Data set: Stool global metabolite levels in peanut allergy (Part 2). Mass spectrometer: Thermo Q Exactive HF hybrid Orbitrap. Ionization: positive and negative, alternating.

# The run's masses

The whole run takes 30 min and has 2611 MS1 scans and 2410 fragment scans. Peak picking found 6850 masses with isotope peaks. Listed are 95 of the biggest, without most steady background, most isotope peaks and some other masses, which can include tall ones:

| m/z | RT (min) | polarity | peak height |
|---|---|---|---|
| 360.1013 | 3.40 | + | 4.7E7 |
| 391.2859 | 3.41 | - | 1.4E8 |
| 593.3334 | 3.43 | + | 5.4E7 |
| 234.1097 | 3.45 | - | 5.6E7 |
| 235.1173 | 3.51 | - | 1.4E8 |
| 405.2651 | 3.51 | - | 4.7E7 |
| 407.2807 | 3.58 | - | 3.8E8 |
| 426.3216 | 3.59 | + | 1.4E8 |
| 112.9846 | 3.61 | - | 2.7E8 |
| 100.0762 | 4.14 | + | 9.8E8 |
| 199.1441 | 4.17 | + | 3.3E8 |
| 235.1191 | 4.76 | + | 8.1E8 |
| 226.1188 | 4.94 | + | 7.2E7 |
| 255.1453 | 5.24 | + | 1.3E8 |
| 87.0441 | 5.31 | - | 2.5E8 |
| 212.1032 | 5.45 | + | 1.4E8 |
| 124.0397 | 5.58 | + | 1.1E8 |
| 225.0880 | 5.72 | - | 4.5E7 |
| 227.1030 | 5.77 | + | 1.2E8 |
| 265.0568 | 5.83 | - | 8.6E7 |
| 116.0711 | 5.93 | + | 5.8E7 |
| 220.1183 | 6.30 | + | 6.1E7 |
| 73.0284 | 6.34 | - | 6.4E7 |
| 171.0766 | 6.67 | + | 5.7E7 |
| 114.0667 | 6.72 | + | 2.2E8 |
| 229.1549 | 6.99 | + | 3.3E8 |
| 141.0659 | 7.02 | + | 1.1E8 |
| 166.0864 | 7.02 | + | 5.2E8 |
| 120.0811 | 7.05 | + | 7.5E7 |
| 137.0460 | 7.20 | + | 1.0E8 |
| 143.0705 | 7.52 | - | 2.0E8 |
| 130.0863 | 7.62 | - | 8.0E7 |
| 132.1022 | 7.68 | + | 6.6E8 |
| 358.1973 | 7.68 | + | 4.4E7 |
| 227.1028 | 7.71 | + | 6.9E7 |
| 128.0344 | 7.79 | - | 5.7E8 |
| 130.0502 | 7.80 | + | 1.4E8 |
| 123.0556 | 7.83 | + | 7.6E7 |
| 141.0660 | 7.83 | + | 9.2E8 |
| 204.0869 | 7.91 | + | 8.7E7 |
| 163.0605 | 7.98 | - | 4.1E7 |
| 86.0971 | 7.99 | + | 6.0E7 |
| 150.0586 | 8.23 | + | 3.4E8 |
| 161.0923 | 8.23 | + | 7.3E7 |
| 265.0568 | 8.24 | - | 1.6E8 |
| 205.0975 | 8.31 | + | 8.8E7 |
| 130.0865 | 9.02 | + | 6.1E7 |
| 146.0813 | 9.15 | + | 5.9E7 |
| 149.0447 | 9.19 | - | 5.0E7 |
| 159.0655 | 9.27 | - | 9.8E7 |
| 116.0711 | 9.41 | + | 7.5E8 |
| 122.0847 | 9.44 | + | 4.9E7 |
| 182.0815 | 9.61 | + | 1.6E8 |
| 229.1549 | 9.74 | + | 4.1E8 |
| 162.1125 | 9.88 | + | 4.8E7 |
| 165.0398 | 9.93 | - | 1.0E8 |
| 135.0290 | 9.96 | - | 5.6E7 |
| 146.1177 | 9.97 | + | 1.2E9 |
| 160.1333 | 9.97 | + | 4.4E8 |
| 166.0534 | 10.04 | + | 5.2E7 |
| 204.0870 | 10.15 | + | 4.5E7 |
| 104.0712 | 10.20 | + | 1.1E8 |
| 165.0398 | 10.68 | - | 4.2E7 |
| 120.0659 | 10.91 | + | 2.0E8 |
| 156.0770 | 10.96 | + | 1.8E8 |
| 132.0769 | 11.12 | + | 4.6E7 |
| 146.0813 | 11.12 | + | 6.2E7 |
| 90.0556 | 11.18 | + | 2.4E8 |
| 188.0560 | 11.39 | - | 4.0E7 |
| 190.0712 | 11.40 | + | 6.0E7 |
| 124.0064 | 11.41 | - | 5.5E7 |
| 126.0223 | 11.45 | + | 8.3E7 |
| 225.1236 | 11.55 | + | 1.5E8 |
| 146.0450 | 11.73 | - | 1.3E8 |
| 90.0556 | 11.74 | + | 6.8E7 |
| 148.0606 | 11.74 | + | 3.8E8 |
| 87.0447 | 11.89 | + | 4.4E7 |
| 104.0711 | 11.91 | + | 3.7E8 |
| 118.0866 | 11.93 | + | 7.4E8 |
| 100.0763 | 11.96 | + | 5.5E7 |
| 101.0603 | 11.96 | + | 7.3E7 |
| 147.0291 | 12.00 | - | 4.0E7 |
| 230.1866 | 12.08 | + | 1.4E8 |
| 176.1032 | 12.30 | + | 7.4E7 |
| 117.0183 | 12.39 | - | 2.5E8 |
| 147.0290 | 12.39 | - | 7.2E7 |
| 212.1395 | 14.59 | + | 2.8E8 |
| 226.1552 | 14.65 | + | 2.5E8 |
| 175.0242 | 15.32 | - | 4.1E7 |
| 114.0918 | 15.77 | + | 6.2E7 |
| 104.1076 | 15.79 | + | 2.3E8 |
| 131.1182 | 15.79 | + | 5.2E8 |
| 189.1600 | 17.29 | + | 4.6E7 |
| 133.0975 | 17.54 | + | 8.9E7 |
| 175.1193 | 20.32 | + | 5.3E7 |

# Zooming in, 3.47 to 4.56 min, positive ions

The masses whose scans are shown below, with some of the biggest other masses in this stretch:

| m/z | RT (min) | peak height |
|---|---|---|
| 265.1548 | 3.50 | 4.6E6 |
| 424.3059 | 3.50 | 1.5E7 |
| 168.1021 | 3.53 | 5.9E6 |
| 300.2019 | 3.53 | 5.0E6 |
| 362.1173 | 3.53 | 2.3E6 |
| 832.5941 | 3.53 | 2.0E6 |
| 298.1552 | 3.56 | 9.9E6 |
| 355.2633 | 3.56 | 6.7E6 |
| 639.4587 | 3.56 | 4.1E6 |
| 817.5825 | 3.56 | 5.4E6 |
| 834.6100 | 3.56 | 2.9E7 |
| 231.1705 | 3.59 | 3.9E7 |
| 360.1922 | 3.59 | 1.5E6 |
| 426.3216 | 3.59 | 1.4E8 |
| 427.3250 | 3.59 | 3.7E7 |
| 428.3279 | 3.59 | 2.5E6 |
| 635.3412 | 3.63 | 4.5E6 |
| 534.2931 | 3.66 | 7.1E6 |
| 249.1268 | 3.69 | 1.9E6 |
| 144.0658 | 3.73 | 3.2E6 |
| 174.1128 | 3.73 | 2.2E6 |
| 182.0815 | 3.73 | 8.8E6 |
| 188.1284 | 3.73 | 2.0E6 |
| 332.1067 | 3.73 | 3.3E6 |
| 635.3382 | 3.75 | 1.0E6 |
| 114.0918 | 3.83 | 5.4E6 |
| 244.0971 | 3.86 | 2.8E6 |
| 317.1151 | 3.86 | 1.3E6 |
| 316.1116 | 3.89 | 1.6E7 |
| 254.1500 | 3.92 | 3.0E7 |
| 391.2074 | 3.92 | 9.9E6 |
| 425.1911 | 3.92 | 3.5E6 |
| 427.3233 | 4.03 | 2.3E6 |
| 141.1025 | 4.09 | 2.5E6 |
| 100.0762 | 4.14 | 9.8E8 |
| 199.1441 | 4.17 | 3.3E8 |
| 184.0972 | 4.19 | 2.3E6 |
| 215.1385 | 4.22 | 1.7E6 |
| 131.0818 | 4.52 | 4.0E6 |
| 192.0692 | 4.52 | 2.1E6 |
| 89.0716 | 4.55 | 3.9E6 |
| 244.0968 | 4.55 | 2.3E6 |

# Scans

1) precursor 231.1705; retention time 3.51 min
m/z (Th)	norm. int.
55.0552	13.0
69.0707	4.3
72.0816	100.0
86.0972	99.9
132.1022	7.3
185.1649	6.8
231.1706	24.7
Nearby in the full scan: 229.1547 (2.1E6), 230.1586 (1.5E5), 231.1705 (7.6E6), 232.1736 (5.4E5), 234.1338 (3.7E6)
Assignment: ValylIsoleucine, C11H22N2O3, [M+H]+, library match (level 2). SMILES CCC(C)C(NC(=O)C(N)C(C)C)C(=O)O Ambiguous: Leucylvaline (CC(C)CC(N)C(=O)NC(C(=O)O)C(C)C) fits too. Compound class: Organic acids and derivatives > Carboxylic acids and derivatives.
Annotated peaks:
  m/z 231.1706 C11H23N2O3+ (precursor)
  m/z 185.1649 C10H21N2O+
  m/z 132.1022 C6H14NO2+
  m/z 86.0972 C5H12N+
  m/z 72.0816 C4H10N+
  m/z 55.0552 C4H7+

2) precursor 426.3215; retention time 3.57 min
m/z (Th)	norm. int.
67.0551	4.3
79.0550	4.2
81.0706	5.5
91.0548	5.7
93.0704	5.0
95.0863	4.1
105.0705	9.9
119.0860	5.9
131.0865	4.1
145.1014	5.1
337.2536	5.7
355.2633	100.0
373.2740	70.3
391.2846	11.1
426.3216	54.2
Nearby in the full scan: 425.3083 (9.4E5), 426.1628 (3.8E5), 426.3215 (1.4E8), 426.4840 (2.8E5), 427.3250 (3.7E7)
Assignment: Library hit: cholic acid; C24H40O5; [M+NH4]+; CC(CCC(=O)O)C1CCC2C3C(O)CC4CC(O)CCC4(C)C3CC(O)C12C. Class: Steroids and steroid derivatives.
Annotated peaks:
  m/z 426.3216 C24H44NO5+ (precursor)
  m/z 373.2740 C24H37O3+
  m/z 355.2633 C24H35O2+
  m/z 337.2536 C24H33O+
  m/z 145.1014 C11H13+
  m/z 131.0865 C10H11+
  m/z 119.0860 C9H11+
  m/z 105.0705 C8H9+
  m/z 95.0863 C7H11+
  m/z 93.0704 C7H9+
  m/z 91.0548 C7H7+
  m/z 81.0706 C6H9+
  m/z 79.0550 C6H7+
  m/z 67.0551 C5H7+

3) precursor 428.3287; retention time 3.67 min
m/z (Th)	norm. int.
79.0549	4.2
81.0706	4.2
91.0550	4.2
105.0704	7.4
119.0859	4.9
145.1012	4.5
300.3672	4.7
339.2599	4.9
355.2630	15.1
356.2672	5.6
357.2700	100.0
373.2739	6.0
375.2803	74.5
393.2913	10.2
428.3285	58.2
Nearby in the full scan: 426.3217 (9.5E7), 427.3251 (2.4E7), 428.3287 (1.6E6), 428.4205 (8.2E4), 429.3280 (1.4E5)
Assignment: Composition C24H44NO5+; not identified further. The selected precursor is its M+2 isotope peak.

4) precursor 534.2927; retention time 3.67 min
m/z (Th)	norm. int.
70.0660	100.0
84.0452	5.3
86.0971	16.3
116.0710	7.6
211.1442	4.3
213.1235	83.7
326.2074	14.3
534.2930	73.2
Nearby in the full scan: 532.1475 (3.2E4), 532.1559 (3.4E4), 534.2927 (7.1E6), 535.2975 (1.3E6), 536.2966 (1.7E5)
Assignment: Ion C26H40N5O7+, likely [M+H]+ of C26H39N5O7; structure open. (p = 0.95).
Annotated peaks:
  m/z 534.2930 C26H40N5O7+ (precursor)
  m/z 326.2074 C16H28N3O4+
  m/z 213.1235 C10H17N2O3+
  m/z 211.1442 C11H19N2O2+
  m/z 116.0710 C5H10NO2+
  m/z 86.0971 C5H12N+
  m/z 84.0452 C4H6NO+
  m/z 70.0660 C4H8N+

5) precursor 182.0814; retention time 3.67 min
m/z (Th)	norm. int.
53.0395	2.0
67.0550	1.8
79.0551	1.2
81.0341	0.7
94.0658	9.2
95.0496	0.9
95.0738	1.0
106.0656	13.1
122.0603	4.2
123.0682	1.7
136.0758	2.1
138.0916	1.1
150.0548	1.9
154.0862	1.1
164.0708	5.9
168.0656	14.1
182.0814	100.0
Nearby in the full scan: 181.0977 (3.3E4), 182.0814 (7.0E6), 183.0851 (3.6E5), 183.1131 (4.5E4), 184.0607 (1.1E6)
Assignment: Composition C9H12NO3+; not identified further. (p = 0.91).
Annotated peaks:
  m/z 182.0814 C9H12NO3+ (precursor)
  m/z 168.0656 C8H10NO3+
  m/z 164.0708 C9H10NO2+
  m/z 154.0862 C8H12NO2+
  m/z 150.0548 C8H8NO2+
  m/z 138.0916 C8H12NO+
  m/z 136.0758 C8H10NO+
  m/z 123.0682 C7H9NO+•
  m/z 122.0603 C7H8NO+
  m/z 106.0656 C7H8N+
  m/z 95.0496 C6H7O+
  m/z 94.0658 C6H8N+
  m/z 81.0341 C5H5O+
  m/z 79.0551 C6H7+
  m/z 67.0550 C5H7+
  m/z 53.0395 C4H5+

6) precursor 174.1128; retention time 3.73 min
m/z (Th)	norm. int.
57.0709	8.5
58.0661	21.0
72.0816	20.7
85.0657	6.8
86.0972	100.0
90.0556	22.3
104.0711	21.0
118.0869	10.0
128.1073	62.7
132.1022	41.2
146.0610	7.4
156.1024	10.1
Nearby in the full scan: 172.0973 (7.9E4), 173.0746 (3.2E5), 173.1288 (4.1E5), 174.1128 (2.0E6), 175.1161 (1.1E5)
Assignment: Ion C8H16NO3+, likely [M+H]+ of C8H15NO3; structure open. (p = 0.94). Class: Carboxylic acids and derivatives.
Annotated peaks:
  m/z 156.1024 C8H14NO2+
  m/z 132.1022 C6H14NO2+
  m/z 128.1073 C7H14NO+
  m/z 118.0869 C5H12NO2+
  m/z 104.0711 C4H10NO2+
  m/z 90.0556 C3H8NO2+
  m/z 86.0972 C5H12N+
  m/z 85.0657 C5H9O+
  m/z 72.0816 C4H10N+
  m/z 58.0661 C3H8N+
  m/z 57.0709 C4H9+
Ranked candidates for C8H15NO3 [M+H]+:
  N-acetyl-l-leucine, CC(=O)NC(CC(C)C)C(=O)O 36%
  N-acetyl-d-norleucine, CCCCC(NC(C)=O)C(=O)O 11%
  N-Acetyl-allo-isoleucine, CCC(C)C(NC(C)=O)C(=O)O 5%
  other 48%

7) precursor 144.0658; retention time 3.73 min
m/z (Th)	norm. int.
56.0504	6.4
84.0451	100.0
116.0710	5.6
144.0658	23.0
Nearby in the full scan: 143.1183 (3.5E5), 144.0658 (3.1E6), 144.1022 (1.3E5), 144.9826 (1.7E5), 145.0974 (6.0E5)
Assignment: Composition C6H10NO3+; not identified further. (p = 1.00). Class: Carboxylic acids and derivatives.
Annotated peaks:
  m/z 144.0658 C6H10NO3+ (precursor)
  m/z 116.0710 C5H10NO2+
  m/z 84.0451 C4H6NO+
  m/z 56.0504 C3H6N+
Ranked candidates:
  Methyl L-pyroglutamate, COC(=O)C1CCC(O)=N1 as [M+H]+ 37%
  Glutamic acid gamma methyl ester, COC(=O)CCC(N)C(=O)O as [M+H-H2O]+ 5%
  methyl glutamate, COC(=O)C(N)CCC(=O)O as [M+H-H2O]+ 4%
  other 54%

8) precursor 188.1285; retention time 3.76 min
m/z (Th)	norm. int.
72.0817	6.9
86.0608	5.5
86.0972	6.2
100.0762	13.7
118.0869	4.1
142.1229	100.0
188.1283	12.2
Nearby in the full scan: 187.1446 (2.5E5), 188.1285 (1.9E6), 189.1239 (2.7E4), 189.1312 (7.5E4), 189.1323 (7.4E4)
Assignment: [M+H]+ of C9H17NO3; probably 4-methyl-2-(2-oxopropylamino)pentanoic acid, CC(=O)CNC(CC(C)C)C(=O)O or a near isomer. (p = 0.74). Class: Carboxylic acids and derivatives.
Annotated peaks:
  m/z 188.1283 C9H18NO3+ (precursor)
  m/z 142.1229 C8H16NO+
  m/z 118.0869 C5H12NO2+
  m/z 100.0762 C5H10NO+
  m/z 86.0972 C5H12N+
  m/z 86.0608 C4H8NO+
  m/z 72.0817 C4H10N+

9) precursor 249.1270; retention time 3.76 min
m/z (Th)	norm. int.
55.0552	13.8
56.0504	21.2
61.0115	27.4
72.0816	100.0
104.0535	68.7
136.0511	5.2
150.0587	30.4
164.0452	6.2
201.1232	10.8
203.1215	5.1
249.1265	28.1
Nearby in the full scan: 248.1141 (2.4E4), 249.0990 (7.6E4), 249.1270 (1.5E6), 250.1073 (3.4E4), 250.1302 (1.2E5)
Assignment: Level 3: C10H20N2O3S | [M+H]+ | CSCCC(NC(=O)C(N)C(C)C)C(=O)O or isomer. Class: Organic acids and derivatives > Carboxylic acids and derivatives.
Annotated peaks:
  m/z 249.1265 C10H21N2O3S+ (precursor)
  m/z 203.1215 C9H19N2OS+
  m/z 201.1232 C9H17N2O3+
  m/z 150.0587 C5H12NO2S+
  m/z 104.0535 C4H10NS+
  m/z 72.0816 C4H10N+
  m/z 56.0504 C3H6N+
  m/z 55.0552 C4H7+

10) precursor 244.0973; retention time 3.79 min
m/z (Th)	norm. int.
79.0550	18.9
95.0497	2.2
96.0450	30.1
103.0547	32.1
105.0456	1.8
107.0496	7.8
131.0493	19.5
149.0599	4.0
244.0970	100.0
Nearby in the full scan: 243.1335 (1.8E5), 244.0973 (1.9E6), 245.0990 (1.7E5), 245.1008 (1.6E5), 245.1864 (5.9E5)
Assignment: Composition C14H14NO3+; not identified further. (p = 0.94).
Annotated peaks:
  m/z 244.0970 C14H14NO3+ (precursor)
  m/z 149.0599 C9H9O2+
  m/z 131.0493 C9H7O+
  m/z 107.0496 C7H7O+
  m/z 103.0547 C8H7+
  m/z 96.0450 C5H6NO+
  m/z 95.0497 C6H7O+
  m/z 79.0550 C6H7+

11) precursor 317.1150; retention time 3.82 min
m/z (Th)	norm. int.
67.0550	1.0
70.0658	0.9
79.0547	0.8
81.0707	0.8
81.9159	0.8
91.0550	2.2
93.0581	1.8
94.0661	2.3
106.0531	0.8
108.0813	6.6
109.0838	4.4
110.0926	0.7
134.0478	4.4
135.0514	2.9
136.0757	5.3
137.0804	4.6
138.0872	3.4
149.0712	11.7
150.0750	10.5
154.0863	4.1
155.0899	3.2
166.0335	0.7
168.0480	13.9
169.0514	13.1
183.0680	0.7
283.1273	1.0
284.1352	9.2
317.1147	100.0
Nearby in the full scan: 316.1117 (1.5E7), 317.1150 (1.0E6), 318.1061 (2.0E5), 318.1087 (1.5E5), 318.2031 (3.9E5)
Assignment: Best ion formula, uncertain: C11H22N2NaO5S+. Another ion of the same compound would help confirm this. (p = 0.76).
Annotated peaks:
  m/z 317.1147 C11H22N2NaO5S+ (precursor)
  m/z 283.1273 C11H20N2NaO5+
  m/z 183.0680 C6H15O4S+
  m/z 168.0480 C8H10NOS+
  m/z 166.0335 C8H8NOS+
  m/z 155.0899 C9H15S+
  m/z 154.0863 C8H12NO2+
  m/z 149.0712 C8H9N2O+
  m/z 137.0804 C5H13O4+
  m/z 136.0757 C8H10NO+
  m/z 134.0478 C7H6N2O+•
  m/z 108.0813 C7H10N+
  m/z 94.0661 C6H8N+
  m/z 93.0581 C6H7N+•
  m/z 91.0550 C7H7+
  m/z 81.0707 C6H9+
  m/z 79.0547 C6H7+
  m/z 70.0658 C4H8N+
  m/z 67.0550 C5H7+

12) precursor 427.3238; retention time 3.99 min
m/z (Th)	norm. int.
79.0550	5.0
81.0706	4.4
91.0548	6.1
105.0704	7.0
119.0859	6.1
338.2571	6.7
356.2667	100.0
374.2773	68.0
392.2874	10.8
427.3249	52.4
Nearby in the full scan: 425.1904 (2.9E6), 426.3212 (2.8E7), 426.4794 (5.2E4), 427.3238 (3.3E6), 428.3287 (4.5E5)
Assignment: Composition C24H44NO5+; not identified further. The selected precursor is its M+1 isotope peak.

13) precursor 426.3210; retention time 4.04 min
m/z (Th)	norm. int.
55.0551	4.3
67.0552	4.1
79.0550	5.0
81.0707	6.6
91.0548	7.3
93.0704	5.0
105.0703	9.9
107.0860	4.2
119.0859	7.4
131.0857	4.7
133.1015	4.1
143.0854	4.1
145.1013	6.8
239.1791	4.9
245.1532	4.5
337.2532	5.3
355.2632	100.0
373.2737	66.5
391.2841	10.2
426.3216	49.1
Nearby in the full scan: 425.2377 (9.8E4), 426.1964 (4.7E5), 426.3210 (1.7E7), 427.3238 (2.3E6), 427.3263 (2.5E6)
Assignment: cholic acid, C24H40O5, [M+NH4]+, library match (level 2). SMILES CC(CCC(=O)O)C1CCC2C3C(O)CC4CC(O)CCC4(C)C3CC(O)C12C. Belongs to Lipids and lipid-like molecules > Steroids and steroid derivatives.
Annotated peaks:
  m/z 426.3216 C24H44NO5+ (precursor)
  m/z 373.2737 C24H37O3+
  m/z 355.2632 C24H35O2+
  m/z 337.2532 C24H33O+
  m/z 145.1013 C11H13+
  m/z 143.0854 C11H11+
  m/z 133.1015 C10H13+
  m/z 131.0857 C10H11+
  m/z 119.0859 C9H11+
  m/z 107.0860 C8H11+
  m/z 105.0703 C8H9+
  m/z 93.0704 C7H9+
  m/z 91.0548 C7H7+
  m/z 81.0707 C6H9+
  m/z 79.0550 C6H7+
  m/z 67.0552 C5H7+
  m/z 55.0551 C4H7+

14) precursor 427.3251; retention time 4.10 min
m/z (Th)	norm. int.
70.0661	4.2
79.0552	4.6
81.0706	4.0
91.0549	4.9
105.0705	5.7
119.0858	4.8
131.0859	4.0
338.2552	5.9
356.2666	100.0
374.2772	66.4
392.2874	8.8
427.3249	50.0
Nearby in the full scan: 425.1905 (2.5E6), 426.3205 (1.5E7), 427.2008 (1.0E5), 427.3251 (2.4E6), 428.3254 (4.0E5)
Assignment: Composition C24H44NO5+; not identified further. The selected precursor is its M+1 isotope peak.

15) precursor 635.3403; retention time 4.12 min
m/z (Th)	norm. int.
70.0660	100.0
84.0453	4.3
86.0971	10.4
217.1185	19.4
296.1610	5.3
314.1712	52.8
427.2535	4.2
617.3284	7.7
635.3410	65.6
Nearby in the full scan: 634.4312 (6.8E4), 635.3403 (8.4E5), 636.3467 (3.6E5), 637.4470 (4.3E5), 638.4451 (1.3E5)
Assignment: Ion C30H47N6O9+, likely [M+H]+ of C30H46N6O9; structure open. (p = 0.78).
Annotated peaks:
  m/z 635.3410 C30H47N6O9+ (precursor)
  m/z 617.3284 C30H45N6O8+
  m/z 314.1712 C14H24N3O5+
  m/z 296.1610 C14H22N3O4+
  m/z 217.1185 C9H17N2O4+
  m/z 86.0971 C5H12N+
  m/z 84.0453 C4H6NO+
  m/z 70.0660 C4H8N+
Ranked candidates for C30H46N6O9 [M+H]+:
  CC(C)CC(NC(=O)C1CCCN1C(=O)C1CCC(=O)N1)C(=O)N1CCCC1C(=O)N1CCCC1C(=O)NC(C(=O)O)C(C)O (in silico) 12%
  other 88%

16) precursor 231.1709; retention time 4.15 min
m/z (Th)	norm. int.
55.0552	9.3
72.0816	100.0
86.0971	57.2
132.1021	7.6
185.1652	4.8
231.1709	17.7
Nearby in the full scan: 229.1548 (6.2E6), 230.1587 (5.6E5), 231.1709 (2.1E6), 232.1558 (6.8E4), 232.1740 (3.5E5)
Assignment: Ion C11H23N2O3+, likely [M+H]+ of C11H22N2O3; structure open. (p = 1.00). Class: Carboxylic acids and derivatives.
Annotated peaks:
  m/z 231.1709 C11H23N2O3+ (precursor)
  m/z 185.1652 C10H21N2O+
  m/z 132.1021 C6H14NO2+
  m/z 86.0971 C5H12N+
  m/z 72.0816 C4H10N+
  m/z 55.0552 C4H7+
Ranked candidates for C11H22N2O3 [M+H]+:
  Valylleucine, CC(C)CC(NC(=O)C(N)C(C)C)C(=O)O 8%
  ValylIsoleucine, CCC(C)C(NC(=O)C(N)C(C)C)C(=O)O 5%
  other 87%

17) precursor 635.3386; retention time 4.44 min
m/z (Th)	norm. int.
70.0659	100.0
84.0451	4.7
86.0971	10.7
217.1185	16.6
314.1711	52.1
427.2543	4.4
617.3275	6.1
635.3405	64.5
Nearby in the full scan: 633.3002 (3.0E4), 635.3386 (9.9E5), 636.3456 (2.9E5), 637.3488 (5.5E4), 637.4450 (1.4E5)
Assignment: Ion C30H47N6O9+, likely [M+H]+ of C30H46N6O9; structure open. (p = 0.78).
Annotated peaks:
  m/z 635.3405 C30H47N6O9+ (precursor)
  m/z 617.3275 C30H45N6O8+
  m/z 314.1711 C14H24N3O5+
  m/z 217.1185 C9H17N2O4+
  m/z 86.0971 C5H12N+
  m/z 84.0451 C4H6NO+
  m/z 70.0659 C4H8N+
Ranked candidates for C30H46N6O9 [M+H]+:
  CC(C)CC(NC(=O)C1CCCN1C(=O)C1CCC(=O)N1)C(=O)N1CCCC1C(=O)N1CCCC1C(=O)NC(C(=O)O)C(C)O (in silico) 12%
  other 88%

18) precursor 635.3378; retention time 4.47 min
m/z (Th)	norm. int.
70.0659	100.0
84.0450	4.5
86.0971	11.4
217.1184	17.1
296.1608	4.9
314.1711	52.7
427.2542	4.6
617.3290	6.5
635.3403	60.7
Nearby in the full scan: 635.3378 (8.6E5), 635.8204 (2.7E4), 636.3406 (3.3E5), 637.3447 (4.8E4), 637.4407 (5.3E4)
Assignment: Ion C30H47N6O9+, likely [M+H]+ of C30H46N6O9; structure open. (p = 0.78).
Annotated peaks:
  m/z 635.3403 C30H47N6O9+ (precursor)
  m/z 617.3290 C30H45N6O8+
  m/z 314.1711 C14H24N3O5+
  m/z 296.1608 C14H22N3O4+
  m/z 217.1184 C9H17N2O4+
  m/z 86.0971 C5H12N+
  m/z 84.0450 C4H6NO+
  m/z 70.0659 C4H8N+
Ranked candidates for C30H46N6O9 [M+H]+:
  CC(C)CC(NC(=O)C1CCCN1C(=O)C1CCC(=O)N1)C(=O)N1CCCC1C(=O)N1CCCC1C(=O)NC(C(=O)O)C(C)O (in silico) 12%
  other 88%

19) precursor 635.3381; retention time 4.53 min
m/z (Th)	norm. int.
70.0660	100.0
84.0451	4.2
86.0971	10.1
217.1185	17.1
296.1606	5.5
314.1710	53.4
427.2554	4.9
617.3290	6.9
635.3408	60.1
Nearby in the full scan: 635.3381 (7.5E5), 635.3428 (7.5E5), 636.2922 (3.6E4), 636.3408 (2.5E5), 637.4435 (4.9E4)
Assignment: Ion C30H47N6O9+, likely [M+H]+ of C30H46N6O9; structure open. (p = 0.78).
Annotated peaks:
  m/z 635.3408 C30H47N6O9+ (precursor)
  m/z 617.3290 C30H45N6O8+
  m/z 427.2554 C20H35N4O6+
  m/z 314.1710 C14H24N3O5+
  m/z 296.1606 C14H22N3O4+
  m/z 217.1185 C9H17N2O4+
  m/z 86.0971 C5H12N+
  m/z 84.0451 C4H6NO+
  m/z 70.0660 C4H8N+
Ranked candidates for C30H46N6O9 [M+H]+:
  CC(C)CC(NC(=O)C1CCCN1C(=O)C1CCC(=O)N1)C(=O)N1CCCC1C(=O)N1CCCC1C(=O)NC(C(=O)O)C(C)O (in silico) 12%
  other 88%

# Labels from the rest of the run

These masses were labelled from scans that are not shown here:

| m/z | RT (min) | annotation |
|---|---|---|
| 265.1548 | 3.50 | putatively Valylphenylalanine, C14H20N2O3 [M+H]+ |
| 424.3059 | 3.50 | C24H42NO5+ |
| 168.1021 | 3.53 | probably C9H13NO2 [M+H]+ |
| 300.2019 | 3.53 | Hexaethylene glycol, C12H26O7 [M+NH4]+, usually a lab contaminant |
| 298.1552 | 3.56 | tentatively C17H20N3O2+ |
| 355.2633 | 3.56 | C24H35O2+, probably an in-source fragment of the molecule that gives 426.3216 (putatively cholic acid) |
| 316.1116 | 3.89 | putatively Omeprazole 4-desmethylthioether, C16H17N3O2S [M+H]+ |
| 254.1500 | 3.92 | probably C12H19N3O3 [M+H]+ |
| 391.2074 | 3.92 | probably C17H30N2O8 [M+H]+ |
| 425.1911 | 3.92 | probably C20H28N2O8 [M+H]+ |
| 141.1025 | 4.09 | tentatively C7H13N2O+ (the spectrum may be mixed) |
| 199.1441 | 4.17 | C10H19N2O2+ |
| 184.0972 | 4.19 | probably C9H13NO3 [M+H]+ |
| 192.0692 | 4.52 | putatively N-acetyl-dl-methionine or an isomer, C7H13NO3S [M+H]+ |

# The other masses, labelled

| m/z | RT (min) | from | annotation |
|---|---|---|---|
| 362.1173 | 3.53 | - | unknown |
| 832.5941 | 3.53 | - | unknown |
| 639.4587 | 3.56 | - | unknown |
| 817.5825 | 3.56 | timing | probably [2M+H]+ of the molecule that gives 426.3216 (putatively cholic acid) |
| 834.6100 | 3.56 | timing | probably [2M+NH4]+ of the molecule that gives 426.3216 (putatively cholic acid) |
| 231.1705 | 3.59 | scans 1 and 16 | putatively ValylIsoleucine or an isomer, C11H22N2O3 [M+H]+ |
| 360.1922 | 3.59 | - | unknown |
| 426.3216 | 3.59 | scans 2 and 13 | putatively cholic acid, C24H40O5 [M+NH4]+ |
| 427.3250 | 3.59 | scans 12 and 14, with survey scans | probably an isotope peak of 426.3216 |
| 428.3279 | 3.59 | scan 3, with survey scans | probably an isotope peak of 426.3216 |
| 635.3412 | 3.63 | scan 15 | probably C30H46N6O9 [M+H]+ |
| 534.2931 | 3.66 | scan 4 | probably C26H39N5O7 [M+H]+ |
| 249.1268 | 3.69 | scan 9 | tentatively CSCCC(NC(=O)C(N)C(C)C)C(=O)O or an isomer, C10H20N2O3S [M+H]+ |
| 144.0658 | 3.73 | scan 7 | C6H10NO3+ |
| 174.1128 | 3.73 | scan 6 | probably C8H15NO3 [M+H]+ |
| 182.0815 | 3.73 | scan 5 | C9H12NO3+ |
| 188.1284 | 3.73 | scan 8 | likely 4-methyl-2-(2-oxopropylamino)pentanoic acid or an isomer, C9H17NO3 [M+H]+ |
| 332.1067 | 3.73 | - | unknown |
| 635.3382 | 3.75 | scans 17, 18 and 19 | probably C30H46N6O9 [M+H]+ |
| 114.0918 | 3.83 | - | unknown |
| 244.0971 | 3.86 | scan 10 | C14H14NO3+ |
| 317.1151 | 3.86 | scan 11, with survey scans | probably an isotope peak of 316.1116, and not the ion that its scan alone suggests |
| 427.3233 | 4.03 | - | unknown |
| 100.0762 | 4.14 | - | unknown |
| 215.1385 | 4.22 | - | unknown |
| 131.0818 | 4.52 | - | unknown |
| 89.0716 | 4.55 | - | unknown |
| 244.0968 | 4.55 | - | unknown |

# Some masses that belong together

- At 3.59 min, 4 masses probably come from one molecule, putatively cholic acid (C24H40O5): 426.3216 [M+NH4]+, 817.5825 [2M+H]+, 834.6100 [2M+NH4]+ and 355.2633 fragment.